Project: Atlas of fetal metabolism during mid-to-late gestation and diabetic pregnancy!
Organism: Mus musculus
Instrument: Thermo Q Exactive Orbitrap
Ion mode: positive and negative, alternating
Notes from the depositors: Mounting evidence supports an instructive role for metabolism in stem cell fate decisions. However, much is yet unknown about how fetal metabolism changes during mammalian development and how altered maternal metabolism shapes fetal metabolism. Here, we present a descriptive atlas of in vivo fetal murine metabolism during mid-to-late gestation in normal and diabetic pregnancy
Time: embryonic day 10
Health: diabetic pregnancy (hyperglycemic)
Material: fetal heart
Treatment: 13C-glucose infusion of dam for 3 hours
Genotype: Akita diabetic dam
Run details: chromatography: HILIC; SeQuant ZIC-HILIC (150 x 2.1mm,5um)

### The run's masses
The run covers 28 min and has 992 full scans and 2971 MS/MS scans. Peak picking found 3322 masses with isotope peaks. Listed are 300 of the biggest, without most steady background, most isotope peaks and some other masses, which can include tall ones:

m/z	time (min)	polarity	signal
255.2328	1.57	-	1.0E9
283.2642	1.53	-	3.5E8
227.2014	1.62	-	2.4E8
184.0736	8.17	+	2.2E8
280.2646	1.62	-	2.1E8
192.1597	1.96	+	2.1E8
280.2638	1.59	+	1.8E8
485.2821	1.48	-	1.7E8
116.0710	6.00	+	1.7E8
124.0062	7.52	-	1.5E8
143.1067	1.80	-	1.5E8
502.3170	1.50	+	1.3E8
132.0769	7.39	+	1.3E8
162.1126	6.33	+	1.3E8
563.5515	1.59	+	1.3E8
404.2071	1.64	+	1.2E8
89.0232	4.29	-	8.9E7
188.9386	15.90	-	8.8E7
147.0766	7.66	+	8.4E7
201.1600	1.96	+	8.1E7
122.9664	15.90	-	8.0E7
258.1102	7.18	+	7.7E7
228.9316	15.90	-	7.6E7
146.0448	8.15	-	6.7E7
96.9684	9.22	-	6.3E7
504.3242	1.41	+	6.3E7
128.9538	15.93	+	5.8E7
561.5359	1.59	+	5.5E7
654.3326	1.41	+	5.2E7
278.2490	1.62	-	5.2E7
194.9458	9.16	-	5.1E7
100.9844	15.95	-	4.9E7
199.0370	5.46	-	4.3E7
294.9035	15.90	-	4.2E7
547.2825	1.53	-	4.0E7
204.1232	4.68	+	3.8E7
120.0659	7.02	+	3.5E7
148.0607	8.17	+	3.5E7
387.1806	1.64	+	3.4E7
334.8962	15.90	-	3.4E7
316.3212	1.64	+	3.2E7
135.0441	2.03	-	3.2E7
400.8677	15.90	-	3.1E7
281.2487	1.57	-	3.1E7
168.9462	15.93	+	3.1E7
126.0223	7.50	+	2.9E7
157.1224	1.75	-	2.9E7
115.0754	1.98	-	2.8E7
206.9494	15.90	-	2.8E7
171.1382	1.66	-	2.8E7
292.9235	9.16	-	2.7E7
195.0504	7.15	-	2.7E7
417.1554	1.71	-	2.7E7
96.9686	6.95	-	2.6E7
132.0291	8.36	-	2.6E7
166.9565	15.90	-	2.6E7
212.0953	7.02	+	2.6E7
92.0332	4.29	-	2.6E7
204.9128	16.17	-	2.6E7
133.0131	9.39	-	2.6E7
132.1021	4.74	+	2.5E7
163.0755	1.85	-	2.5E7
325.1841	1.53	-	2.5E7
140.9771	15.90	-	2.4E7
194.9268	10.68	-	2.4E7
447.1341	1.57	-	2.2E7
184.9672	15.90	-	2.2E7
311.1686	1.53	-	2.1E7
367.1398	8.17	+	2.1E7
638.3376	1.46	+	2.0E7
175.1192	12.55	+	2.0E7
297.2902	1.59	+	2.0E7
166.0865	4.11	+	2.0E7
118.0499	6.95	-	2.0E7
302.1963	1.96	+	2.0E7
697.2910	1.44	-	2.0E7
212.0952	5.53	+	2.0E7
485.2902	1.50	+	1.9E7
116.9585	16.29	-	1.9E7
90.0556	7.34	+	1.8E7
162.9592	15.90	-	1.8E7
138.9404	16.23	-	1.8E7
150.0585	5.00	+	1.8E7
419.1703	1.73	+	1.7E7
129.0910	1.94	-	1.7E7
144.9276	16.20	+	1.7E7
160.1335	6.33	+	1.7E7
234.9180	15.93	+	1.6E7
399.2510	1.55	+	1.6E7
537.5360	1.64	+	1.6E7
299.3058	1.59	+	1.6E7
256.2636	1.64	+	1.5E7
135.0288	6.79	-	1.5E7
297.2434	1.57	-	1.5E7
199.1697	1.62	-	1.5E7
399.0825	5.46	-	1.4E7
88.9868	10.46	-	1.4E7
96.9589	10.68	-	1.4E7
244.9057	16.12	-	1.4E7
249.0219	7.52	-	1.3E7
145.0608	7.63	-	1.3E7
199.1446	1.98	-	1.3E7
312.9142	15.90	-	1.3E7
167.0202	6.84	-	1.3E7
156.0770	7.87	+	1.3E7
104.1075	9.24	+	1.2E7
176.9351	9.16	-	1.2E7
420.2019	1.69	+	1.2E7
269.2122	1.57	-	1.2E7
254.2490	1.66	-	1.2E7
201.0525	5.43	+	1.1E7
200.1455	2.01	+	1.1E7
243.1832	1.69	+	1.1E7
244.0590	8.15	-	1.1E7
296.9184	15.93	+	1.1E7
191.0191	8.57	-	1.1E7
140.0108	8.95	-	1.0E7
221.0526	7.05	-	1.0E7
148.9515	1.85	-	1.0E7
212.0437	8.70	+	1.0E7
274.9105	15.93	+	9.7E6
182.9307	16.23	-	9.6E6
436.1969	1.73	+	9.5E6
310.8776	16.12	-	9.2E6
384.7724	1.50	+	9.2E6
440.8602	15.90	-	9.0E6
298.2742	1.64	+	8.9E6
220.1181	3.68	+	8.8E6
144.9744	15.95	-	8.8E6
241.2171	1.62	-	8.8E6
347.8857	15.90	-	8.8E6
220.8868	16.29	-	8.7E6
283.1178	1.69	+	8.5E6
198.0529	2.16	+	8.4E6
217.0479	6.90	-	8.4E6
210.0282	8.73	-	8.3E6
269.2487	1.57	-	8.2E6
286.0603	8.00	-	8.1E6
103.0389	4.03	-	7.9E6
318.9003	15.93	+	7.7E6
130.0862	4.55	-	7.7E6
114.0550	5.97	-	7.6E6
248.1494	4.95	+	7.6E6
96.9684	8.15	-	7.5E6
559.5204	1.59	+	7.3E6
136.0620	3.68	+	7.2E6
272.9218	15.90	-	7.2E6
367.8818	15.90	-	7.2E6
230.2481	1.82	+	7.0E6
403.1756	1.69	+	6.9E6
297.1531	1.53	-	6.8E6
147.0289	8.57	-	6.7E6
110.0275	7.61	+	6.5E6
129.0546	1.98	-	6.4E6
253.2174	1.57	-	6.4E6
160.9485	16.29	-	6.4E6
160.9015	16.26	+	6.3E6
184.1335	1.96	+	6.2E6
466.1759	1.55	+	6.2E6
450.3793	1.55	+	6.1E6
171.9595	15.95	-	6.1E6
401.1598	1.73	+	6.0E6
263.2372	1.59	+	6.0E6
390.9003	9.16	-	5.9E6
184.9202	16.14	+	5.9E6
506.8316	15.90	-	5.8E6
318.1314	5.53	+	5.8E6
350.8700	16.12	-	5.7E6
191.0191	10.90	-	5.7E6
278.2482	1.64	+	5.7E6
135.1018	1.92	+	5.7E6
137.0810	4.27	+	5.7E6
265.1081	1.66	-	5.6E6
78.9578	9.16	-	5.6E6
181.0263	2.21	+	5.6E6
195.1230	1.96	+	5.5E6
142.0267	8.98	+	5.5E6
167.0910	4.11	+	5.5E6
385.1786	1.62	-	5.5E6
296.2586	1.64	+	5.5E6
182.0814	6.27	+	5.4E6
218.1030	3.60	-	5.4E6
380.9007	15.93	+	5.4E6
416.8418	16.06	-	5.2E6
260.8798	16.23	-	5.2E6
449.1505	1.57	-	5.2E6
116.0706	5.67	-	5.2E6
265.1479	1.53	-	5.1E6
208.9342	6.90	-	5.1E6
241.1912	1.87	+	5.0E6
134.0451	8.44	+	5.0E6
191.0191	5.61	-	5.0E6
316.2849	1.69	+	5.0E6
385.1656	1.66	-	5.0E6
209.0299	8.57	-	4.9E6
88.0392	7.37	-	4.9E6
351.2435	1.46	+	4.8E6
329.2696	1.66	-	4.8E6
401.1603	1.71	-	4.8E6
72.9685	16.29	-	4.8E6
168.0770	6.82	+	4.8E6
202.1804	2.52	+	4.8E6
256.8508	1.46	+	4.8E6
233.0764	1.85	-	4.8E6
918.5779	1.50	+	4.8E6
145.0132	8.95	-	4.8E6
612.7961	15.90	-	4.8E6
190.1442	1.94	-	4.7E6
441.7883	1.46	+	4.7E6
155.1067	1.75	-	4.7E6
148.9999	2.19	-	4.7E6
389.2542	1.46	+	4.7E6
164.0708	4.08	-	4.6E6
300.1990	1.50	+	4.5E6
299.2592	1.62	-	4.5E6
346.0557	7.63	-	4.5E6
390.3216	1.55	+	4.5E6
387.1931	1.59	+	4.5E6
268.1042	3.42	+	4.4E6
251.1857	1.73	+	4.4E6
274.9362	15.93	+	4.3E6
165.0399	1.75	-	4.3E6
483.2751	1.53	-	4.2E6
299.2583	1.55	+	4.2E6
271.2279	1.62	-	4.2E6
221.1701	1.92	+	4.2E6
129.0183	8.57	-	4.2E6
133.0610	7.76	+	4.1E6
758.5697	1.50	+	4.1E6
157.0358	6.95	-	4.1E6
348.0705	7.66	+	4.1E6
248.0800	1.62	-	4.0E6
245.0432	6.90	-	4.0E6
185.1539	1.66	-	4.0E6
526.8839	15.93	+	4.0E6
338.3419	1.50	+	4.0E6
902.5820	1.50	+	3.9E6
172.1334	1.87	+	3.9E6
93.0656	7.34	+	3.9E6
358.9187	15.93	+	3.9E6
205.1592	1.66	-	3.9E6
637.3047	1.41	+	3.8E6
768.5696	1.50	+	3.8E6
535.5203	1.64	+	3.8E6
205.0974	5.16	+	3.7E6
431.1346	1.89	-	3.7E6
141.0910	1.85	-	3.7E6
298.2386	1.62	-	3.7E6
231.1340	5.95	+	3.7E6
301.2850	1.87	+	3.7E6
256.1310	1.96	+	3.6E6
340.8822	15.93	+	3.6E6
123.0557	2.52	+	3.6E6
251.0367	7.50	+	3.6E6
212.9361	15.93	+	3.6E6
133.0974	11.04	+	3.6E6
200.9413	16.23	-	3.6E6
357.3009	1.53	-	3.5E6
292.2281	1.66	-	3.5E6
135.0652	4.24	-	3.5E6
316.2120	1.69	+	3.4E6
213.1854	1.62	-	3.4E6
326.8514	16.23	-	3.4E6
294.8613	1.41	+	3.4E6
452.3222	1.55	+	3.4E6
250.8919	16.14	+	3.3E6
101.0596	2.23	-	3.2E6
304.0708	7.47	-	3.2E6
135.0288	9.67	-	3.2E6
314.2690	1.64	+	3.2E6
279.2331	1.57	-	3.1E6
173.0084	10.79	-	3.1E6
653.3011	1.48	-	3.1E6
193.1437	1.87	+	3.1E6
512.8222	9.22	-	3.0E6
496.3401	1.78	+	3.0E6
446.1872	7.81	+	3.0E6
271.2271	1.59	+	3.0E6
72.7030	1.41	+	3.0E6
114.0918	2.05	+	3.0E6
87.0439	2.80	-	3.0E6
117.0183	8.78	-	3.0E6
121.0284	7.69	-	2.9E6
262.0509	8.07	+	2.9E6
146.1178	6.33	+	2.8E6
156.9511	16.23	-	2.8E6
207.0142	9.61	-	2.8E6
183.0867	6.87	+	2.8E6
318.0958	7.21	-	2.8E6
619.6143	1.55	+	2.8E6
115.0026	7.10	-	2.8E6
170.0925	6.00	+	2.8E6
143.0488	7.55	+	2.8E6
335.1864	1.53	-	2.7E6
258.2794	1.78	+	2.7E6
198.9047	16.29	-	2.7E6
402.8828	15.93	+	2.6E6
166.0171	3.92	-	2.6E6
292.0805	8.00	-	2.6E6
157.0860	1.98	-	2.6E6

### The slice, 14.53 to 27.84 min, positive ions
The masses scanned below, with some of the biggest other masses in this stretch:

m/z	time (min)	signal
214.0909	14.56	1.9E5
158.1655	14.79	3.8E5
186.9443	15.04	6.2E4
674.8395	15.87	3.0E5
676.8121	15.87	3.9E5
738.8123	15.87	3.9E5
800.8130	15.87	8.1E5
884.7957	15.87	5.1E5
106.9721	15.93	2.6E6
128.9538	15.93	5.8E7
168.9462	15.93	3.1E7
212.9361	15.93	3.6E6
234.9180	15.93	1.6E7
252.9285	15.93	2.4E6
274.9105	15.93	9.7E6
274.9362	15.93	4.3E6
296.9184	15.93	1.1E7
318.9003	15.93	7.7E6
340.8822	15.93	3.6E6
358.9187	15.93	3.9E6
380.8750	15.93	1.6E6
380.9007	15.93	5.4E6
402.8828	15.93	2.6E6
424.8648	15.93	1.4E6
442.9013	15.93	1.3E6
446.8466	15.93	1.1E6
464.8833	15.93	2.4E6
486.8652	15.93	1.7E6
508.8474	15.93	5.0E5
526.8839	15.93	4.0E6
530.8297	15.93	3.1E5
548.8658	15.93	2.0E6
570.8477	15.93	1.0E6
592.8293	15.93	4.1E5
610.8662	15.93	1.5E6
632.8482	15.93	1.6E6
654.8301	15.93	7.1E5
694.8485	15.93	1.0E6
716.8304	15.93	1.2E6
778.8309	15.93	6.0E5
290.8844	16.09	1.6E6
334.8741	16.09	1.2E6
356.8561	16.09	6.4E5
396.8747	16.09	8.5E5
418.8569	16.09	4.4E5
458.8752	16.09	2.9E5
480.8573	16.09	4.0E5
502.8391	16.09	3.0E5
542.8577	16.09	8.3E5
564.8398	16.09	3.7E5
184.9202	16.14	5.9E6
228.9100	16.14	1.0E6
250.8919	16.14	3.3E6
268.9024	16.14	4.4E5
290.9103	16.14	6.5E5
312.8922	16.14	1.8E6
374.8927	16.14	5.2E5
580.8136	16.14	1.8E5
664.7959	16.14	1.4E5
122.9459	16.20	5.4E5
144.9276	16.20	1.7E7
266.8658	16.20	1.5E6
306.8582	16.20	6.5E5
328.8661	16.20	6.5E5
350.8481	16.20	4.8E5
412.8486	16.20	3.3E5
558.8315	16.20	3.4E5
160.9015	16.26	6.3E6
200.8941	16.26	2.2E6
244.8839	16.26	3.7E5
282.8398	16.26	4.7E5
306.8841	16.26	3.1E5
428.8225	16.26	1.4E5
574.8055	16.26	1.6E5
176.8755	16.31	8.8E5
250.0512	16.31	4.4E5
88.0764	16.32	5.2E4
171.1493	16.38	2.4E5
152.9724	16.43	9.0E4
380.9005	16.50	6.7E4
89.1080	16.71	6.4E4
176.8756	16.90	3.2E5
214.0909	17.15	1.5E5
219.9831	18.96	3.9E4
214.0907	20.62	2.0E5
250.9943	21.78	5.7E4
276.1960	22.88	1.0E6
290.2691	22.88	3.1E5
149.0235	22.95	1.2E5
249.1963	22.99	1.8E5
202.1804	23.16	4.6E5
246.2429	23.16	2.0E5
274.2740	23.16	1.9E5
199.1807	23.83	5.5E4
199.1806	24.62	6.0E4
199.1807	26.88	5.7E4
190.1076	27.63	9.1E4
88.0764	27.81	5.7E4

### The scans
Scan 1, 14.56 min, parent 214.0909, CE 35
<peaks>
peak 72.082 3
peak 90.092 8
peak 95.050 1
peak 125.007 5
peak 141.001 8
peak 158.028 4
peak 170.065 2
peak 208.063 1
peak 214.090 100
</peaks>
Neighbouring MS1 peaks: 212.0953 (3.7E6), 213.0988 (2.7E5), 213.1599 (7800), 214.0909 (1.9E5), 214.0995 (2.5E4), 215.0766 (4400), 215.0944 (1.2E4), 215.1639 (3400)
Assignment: Ion formula probably C7H18NO4S+. What was isolated is the M+2 isotope of that ion.

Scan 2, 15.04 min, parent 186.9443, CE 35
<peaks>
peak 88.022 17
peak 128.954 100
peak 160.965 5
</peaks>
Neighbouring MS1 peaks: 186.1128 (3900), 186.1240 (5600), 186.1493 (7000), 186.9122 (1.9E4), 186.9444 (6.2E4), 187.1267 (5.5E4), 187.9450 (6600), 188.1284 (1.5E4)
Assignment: Reads as inorganic or metal-containing ion. The spectrum may be mixed.

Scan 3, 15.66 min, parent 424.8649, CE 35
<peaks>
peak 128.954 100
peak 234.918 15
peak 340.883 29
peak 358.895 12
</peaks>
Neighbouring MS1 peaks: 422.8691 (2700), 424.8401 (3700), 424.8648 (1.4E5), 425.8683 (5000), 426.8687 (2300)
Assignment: Reads as inorganic or metal-containing ion.

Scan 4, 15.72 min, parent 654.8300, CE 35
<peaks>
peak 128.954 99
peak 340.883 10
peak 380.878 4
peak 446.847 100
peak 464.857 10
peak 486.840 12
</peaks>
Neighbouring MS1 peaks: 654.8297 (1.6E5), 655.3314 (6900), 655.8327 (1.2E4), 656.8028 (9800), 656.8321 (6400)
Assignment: Reads as inorganic or metal-containing ion.

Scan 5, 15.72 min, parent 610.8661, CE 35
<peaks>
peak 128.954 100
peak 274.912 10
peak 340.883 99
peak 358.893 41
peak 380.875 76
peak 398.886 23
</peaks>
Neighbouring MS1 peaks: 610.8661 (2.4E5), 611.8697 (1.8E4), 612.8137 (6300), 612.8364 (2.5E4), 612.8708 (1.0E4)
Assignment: Reads as inorganic or metal-containing ion.

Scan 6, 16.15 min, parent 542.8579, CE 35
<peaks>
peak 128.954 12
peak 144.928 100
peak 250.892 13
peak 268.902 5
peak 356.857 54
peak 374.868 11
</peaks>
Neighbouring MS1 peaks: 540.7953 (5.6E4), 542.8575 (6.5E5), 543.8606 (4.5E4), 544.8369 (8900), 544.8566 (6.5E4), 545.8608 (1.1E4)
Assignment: Reads as inorganic or metal-containing ion.

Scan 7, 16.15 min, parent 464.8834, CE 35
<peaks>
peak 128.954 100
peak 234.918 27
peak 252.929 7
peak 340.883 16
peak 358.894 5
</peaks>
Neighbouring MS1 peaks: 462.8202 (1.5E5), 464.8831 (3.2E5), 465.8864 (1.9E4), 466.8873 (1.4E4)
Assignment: Reads as inorganic or metal-containing ion.

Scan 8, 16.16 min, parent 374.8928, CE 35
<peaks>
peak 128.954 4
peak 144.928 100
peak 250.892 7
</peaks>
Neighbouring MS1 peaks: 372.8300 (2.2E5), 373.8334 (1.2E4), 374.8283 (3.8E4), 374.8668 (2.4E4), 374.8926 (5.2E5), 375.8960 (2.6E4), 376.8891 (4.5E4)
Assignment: Reads as inorganic or metal-containing ion.

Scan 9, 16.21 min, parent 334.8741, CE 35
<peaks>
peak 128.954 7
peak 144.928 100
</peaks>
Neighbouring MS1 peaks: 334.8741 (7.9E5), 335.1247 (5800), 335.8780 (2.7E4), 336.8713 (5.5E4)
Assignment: Reads as inorganic or metal-containing ion.

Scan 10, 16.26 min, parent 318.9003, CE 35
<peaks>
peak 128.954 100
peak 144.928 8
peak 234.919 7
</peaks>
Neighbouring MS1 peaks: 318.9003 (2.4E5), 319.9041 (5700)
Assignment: Reads as inorganic or metal-containing ion.

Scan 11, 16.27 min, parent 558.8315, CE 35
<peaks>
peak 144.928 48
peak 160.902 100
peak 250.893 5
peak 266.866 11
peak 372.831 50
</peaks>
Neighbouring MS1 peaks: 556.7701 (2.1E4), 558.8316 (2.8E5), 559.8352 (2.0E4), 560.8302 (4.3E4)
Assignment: Reads as inorganic or metal-containing ion.

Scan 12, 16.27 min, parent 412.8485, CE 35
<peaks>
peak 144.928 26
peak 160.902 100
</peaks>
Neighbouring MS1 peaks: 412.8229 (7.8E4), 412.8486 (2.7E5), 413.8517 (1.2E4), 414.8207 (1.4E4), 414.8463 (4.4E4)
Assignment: Reads as inorganic or metal-containing ion.

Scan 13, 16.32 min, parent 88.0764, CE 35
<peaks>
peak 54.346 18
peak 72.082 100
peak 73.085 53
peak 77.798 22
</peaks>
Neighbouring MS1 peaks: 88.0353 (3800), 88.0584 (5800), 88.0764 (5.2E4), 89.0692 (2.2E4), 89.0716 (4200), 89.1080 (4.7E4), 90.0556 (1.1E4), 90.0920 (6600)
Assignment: Ion formula C4H10NO+; adduct and structure open.

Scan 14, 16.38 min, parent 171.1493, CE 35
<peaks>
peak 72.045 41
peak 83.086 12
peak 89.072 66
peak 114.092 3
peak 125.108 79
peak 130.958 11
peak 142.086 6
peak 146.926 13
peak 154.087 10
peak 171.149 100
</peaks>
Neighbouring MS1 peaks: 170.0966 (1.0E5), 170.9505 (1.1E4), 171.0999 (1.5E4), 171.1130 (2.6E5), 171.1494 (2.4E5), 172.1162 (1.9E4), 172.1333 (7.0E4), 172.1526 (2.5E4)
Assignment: Ion C9H19N2O+, likely [M+H]+ of C9H18N2O; structure open. The spectrum may be mixed.
Candidates for C9H18N2O [M+H]+, with the chance of each: 12% 3-Cyclohexyl-1,1-dimethylurea, CN(C)C(=O)NC1CCCCC1; 88% none of these
Peak assignments: 72.045 C3H6NO+ loss of C6H13N; 83.086 C6H11+ loss of C3H8N2O; 89.072 C3H9N2O+ loss of C6H10; 114.092 C6H12NO+ loss of C3H7N; 125.108 C7H13N2+ loss of C2H6O; 171.149 C9H19N2O+ precursor

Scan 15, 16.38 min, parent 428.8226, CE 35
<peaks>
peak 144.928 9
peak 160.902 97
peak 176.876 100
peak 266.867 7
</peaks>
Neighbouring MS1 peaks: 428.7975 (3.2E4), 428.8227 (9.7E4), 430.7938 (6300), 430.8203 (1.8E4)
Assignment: Reads as inorganic or metal-containing ion.

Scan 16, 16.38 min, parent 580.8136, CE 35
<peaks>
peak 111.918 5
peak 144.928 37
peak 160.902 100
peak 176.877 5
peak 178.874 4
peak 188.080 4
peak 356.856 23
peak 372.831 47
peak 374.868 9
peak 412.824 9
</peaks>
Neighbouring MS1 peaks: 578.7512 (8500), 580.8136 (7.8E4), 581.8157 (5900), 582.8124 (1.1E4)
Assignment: Reads as inorganic or metal-containing ion.

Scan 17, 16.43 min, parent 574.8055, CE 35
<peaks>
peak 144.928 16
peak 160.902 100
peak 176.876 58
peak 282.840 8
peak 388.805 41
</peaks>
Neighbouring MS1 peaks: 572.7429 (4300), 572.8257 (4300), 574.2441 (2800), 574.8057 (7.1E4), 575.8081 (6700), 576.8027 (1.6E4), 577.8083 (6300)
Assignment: Reads as inorganic or metal-containing ion.

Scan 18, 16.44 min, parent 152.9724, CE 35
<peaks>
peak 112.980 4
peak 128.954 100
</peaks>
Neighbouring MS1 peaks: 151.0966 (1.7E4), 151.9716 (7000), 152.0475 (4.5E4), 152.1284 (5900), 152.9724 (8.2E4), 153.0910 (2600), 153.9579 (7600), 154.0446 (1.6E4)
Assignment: Reads as inorganic or metal-containing ion.

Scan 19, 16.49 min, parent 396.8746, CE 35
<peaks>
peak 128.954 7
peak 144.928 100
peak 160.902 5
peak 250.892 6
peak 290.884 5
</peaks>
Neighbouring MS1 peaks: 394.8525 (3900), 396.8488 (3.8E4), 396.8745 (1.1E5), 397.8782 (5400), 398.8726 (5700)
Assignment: Reads as inorganic or metal-containing ion.

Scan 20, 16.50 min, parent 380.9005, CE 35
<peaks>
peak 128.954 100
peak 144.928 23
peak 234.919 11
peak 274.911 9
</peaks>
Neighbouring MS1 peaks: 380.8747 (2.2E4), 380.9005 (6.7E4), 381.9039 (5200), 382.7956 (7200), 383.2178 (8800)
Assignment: Reads as inorganic or metal-containing ion.

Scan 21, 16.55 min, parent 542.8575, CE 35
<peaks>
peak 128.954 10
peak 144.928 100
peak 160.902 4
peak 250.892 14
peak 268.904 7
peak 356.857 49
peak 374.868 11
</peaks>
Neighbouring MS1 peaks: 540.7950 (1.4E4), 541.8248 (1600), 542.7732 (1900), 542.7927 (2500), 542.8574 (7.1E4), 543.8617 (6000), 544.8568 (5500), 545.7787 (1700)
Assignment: Reads as inorganic or metal-containing ion.

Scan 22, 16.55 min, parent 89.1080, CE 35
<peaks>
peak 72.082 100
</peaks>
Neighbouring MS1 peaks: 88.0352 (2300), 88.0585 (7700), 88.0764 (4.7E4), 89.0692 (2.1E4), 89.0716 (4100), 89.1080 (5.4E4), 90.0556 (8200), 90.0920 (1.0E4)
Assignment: Likely Putrescine, NCCCCN (C4H12N2, [M+H]+). A better scan would help confirm this.
Candidates for C4H12N2 [M+H]+, with the chance of each: 85% Putrescine, NCCCCN; 15% none of these
Peak assignments: 72.082 C4H10N+ loss of NH3

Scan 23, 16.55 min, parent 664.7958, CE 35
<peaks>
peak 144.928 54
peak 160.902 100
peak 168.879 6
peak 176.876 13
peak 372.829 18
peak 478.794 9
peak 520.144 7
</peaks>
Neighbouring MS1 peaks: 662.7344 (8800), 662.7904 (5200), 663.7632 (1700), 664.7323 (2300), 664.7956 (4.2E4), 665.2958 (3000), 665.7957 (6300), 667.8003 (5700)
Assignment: Reads as inorganic or metal-containing ion.

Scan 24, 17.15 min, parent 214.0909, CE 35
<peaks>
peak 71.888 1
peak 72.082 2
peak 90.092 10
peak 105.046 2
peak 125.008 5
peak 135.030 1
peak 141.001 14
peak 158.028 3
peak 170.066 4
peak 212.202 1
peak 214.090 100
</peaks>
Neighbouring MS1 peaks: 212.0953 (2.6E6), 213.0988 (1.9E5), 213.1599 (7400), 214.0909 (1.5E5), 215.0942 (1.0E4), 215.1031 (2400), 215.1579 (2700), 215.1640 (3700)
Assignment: Ion formula probably C7H18NO4S+. What was isolated is the M+2 isotope of that ion.

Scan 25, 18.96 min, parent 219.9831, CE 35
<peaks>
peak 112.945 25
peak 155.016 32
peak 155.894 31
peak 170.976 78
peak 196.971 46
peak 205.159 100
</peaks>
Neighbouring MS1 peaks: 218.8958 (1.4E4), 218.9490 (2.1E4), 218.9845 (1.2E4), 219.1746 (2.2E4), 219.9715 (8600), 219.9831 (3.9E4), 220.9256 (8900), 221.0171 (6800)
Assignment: Reads as inorganic or metal-containing ion.

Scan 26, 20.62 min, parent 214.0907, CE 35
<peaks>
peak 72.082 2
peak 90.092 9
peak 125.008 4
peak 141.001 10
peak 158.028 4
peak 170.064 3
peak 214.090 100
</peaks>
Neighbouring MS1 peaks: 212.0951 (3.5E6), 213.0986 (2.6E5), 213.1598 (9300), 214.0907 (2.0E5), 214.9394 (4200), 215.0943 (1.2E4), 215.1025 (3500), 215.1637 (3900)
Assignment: Ion formula probably C7H18NO4S+. What was isolated is the M+2 isotope of that ion.

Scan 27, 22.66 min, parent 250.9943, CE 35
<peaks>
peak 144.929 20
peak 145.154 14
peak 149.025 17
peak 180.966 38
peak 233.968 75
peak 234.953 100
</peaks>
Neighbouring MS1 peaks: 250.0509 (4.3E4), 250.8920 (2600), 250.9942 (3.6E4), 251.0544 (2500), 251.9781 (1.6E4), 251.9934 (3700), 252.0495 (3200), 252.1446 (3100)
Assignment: Reads as inorganic or metal-containing ion.

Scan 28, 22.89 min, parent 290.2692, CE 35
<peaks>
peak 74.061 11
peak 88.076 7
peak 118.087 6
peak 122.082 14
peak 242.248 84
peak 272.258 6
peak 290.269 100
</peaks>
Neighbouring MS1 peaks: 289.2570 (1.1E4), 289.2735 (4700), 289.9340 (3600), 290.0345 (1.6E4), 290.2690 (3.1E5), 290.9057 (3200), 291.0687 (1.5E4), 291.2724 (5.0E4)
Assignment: Ion C16H36NO3+, likely [M+H]+ of C16H35NO3; structure open.
Candidates for C16H35NO3 [M+H]+, with the chance of each: 49% N,N-bis(2-hydroxyethyl)dodecan-1-amine oxide, CCCCCCCCCCCC[N+]([O-])(CCO)CCO; 51% none of these
Peak assignments: 74.061 C3H8NO+; 88.076 C4H10NO+; 118.087 C5H12NO2+ loss of C11H24O; 122.082 C4H12NO3+ loss of C12H24; 242.248 C15H32NO+ loss of CH4O2; 272.258 C16H34NO2+ loss of H2O; 290.269 C16H36NO3+ precursor

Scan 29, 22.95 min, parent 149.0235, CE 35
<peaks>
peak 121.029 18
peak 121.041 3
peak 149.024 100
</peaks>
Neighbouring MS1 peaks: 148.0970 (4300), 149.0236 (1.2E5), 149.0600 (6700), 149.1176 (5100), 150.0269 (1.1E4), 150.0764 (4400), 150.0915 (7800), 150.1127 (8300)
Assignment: Ion formula C8H5O3+; adduct and structure open.
Peak assignments: 121.029 C7H5O2+ loss of CO; 149.024 C8H5O3+ precursor

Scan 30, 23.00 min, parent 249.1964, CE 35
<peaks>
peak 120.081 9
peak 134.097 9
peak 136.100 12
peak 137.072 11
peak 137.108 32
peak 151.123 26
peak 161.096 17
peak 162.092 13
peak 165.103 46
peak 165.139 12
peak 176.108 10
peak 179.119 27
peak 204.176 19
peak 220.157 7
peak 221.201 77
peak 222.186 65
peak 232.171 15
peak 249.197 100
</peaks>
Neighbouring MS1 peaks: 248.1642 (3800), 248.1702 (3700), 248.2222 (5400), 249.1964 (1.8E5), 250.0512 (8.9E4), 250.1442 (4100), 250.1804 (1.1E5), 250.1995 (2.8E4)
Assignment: Ion formula C15H25N2O+; adduct and structure open.
Peak assignments: 120.081 C8H10N+ loss of C7H15NO; 134.097 C9H12N+ loss of C6H13NO; 136.100 C8H12N2+•; 137.072 C7H9N2O+ loss of C8H16; 137.108 C8H13N2+ loss of C7H12O; 151.123 C9H15N2+ loss of C6H10O; 161.096 C11H13O+ loss of C4H12N2; 162.092 C10H12NO+ loss of C5H13N; 165.103 C9H13N2O+ loss of C6H12; 165.139 C10H17N2+ loss of C5H8O; 176.108 C11H14NO+ loss of C4H11N; 179.119 C10H15N2O+ loss of C5H10; 204.176 C14H22N+ loss of CH3NO; 221.201 C14H25N2+ loss of CO; 222.186 C14H24NO+ loss of HCN; 232.171 C15H22NO+ loss of NH3; 249.197 C15H25N2O+ precursor

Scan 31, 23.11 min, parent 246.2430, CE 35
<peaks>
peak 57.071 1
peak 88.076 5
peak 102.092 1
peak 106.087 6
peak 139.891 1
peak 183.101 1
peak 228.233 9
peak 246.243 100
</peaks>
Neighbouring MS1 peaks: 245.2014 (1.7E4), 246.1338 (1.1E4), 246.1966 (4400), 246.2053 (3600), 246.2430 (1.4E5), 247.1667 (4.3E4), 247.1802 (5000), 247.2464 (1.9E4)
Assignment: Ion formula C14H32NO2+; adduct and structure open.
Peak assignments: 57.071 C4H9+ loss of C10H23NO2; 228.233 C14H30NO+ loss of H2O; 246.243 C14H32NO2+ precursor

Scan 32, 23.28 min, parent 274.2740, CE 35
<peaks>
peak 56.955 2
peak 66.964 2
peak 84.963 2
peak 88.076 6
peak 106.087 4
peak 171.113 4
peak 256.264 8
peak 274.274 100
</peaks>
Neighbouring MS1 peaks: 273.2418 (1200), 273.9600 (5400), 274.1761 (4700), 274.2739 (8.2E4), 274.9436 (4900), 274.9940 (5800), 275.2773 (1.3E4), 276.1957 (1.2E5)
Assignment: [M+H]+ of C16H35NO2; a weak lead is Lauryldiethanolamine, CCCCCCCCCCCCN(CCO)CCO or something close to it.
Peak assignments: 88.076 C4H10NO+ loss of C12H26O; 106.087 C4H12NO2+ loss of C12H24; 256.264 C16H34NO+ loss of H2O; 274.274 C16H36NO2+ precursor

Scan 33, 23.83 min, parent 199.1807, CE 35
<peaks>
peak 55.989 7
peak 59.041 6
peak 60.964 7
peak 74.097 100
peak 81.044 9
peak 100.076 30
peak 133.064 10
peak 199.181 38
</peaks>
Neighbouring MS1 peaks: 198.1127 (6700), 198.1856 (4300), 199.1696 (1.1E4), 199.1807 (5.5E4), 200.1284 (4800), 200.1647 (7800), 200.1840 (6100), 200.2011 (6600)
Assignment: Ion formula probably C11H23N2O+.
Candidates for C11H22N2O [M+H]+, with the chance of each: 38% 3-cyclohexyl-1,1-diethylurea, CCN(CC)C(=O)NC1CCCCC1; 62% none of these
Peak assignments: 74.097 C4H12N+ loss of C7H11NO; 81.044 C4H5N2+; 100.076 C5H10NO+ loss of C6H13N; 199.181 C11H23N2O+ precursor

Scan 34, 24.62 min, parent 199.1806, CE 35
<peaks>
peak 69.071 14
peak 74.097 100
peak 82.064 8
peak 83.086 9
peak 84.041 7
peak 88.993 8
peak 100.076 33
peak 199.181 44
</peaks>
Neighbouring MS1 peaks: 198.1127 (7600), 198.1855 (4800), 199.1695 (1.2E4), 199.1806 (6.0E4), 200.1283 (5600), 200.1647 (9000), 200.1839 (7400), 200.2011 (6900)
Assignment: Ion C11H23N2O+, likely [M+H]+ of C11H22N2O; structure open.
Candidates for C11H22N2O [M+H]+, with the chance of each: 20% 3-cyclohexyl-1,1-diethylurea, CCN(CC)C(=O)NC1CCCCC1; 80% none of these
Peak assignments: 69.071 C5H9+ loss of C6H14N2O; 74.097 C4H12N+ loss of C7H11NO; 83.086 C6H11+ loss of C5H12N2O; 100.076 C5H10NO+ loss of C6H13N; 199.181 C11H23N2O+ precursor

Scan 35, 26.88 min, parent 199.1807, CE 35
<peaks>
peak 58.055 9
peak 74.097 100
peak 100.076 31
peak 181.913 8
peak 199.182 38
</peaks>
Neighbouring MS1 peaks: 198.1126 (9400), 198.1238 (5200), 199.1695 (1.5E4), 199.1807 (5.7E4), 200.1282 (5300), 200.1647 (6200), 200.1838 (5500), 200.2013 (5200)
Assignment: Ion C11H23N2O+, likely [M+H]+ of C11H22N2O; structure open. Likely class: Organic carbonic acids and derivatives.
Candidates for C11H22N2O [M+H]+, with the chance of each: 40% 3-cyclohexyl-1,1-diethylurea, CCN(CC)C(=O)NC1CCCCC1; 60% none of these
Peak assignments: 74.097 C4H12N+ loss of C7H11NO; 100.076 C5H10NO+ loss of C6H13N; 199.182 C11H23N2O+ precursor

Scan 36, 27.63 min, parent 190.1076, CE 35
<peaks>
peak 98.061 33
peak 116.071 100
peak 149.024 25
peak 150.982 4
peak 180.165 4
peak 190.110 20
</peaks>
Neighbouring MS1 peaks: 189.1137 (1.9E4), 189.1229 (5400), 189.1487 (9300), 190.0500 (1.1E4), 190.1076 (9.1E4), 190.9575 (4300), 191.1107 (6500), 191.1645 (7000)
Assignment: Ion formula C8H16NO4+; adduct and structure open. A better scan would help confirm this.
Peak assignments: 98.061 C5H8NO+ loss of C3H8O3; 116.071 C5H10NO2+ loss of C3H6O2

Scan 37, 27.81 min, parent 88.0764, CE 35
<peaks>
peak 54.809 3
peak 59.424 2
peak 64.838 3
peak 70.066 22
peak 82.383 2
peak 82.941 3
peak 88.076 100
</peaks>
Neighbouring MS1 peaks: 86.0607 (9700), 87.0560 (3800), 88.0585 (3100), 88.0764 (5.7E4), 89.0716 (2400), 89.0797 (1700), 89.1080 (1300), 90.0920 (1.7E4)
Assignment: Ion formula probably C4H10NO+. Possibly formed in the source.
Peak assignments: 70.066 C4H8N+ loss of H2O; 88.076 C4H10NO+ precursor

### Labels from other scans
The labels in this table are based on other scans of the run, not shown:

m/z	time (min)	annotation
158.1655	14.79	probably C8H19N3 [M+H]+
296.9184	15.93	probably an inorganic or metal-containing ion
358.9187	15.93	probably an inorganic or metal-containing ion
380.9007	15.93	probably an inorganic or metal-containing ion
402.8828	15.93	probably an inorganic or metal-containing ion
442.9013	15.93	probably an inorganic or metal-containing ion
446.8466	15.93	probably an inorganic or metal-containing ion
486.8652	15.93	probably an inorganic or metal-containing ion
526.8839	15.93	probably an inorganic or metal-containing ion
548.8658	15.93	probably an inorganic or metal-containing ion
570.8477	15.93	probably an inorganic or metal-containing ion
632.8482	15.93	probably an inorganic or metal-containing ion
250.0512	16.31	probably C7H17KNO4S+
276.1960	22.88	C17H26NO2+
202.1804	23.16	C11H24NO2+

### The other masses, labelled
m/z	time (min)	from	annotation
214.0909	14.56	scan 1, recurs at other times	perhaps an isotope peak of C7H18NO4S+ (perhaps background, or a peak's tail)
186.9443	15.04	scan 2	probably an inorganic or metal-containing ion
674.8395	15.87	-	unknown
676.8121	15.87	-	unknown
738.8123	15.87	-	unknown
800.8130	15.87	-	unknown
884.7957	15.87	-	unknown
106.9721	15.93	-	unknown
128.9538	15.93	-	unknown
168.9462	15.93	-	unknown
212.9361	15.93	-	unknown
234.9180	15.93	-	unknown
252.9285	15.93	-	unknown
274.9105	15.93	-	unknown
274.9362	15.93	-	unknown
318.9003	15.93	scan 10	probably an inorganic or metal-containing ion
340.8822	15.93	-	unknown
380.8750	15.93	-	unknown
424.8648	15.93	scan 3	probably an inorganic or metal-containing ion
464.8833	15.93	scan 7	probably an inorganic or metal-containing ion
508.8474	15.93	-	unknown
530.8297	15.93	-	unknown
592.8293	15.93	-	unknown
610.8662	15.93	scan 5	probably an inorganic or metal-containing ion
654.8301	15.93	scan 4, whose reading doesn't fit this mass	unknown
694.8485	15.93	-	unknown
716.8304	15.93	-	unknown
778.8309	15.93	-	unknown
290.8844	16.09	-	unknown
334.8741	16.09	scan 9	probably an inorganic or metal-containing ion
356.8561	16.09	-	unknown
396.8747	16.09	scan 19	probably an inorganic or metal-containing ion
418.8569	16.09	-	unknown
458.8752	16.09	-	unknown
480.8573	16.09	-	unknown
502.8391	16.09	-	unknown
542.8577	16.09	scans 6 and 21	probably an inorganic or metal-containing ion
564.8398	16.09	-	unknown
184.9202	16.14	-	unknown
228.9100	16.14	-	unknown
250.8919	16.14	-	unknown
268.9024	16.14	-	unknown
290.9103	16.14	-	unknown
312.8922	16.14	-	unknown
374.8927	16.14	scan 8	probably an inorganic or metal-containing ion
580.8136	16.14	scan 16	probably an inorganic or metal-containing ion
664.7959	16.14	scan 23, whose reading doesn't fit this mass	unknown
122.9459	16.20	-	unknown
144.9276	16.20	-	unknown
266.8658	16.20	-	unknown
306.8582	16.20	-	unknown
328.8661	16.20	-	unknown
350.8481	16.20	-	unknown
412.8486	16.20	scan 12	probably an inorganic or metal-containing ion
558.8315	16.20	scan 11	probably an inorganic or metal-containing ion
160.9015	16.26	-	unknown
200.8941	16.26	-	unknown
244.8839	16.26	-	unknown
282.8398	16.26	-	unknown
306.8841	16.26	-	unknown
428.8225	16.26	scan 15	probably an inorganic or metal-containing ion
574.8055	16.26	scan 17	probably an inorganic or metal-containing ion
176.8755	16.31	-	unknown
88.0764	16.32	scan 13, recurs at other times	probably C4H10NO+ (perhaps background, or a peak's tail)
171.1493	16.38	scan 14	probably C9H18N2O [M+H]+ (the spectrum may be mixed)
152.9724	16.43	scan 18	probably an inorganic or metal-containing ion
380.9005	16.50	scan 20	probably an inorganic or metal-containing ion
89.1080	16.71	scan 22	likely Putrescine, C4H12N2 [M+H]+
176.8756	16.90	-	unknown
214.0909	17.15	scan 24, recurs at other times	perhaps an isotope peak of C7H18NO4S+ (perhaps background, or a peak's tail)
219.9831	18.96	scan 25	probably an inorganic or metal-containing ion
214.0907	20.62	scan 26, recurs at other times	perhaps an isotope peak of C7H18NO4S+ (perhaps background, or a peak's tail)
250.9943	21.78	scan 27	probably an inorganic or metal-containing ion
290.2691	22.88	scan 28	probably C16H35NO3 [M+H]+
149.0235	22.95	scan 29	C8H5O3+
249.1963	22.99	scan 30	C15H25N2O+
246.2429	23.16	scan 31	C14H32NO2+
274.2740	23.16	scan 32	tentatively Lauryldiethanolamine or an isomer, C16H35NO2 [M+H]+, usually a lab contaminant
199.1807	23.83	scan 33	tentatively C11H23N2O+
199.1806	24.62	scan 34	probably C11H22N2O [M+H]+
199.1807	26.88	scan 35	probably C11H22N2O [M+H]+
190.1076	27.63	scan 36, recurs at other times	probably C8H16NO4+ (perhaps background, or a peak's tail)
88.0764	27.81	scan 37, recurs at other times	tentatively C4H10NO+ (perhaps background, or a peak's tail)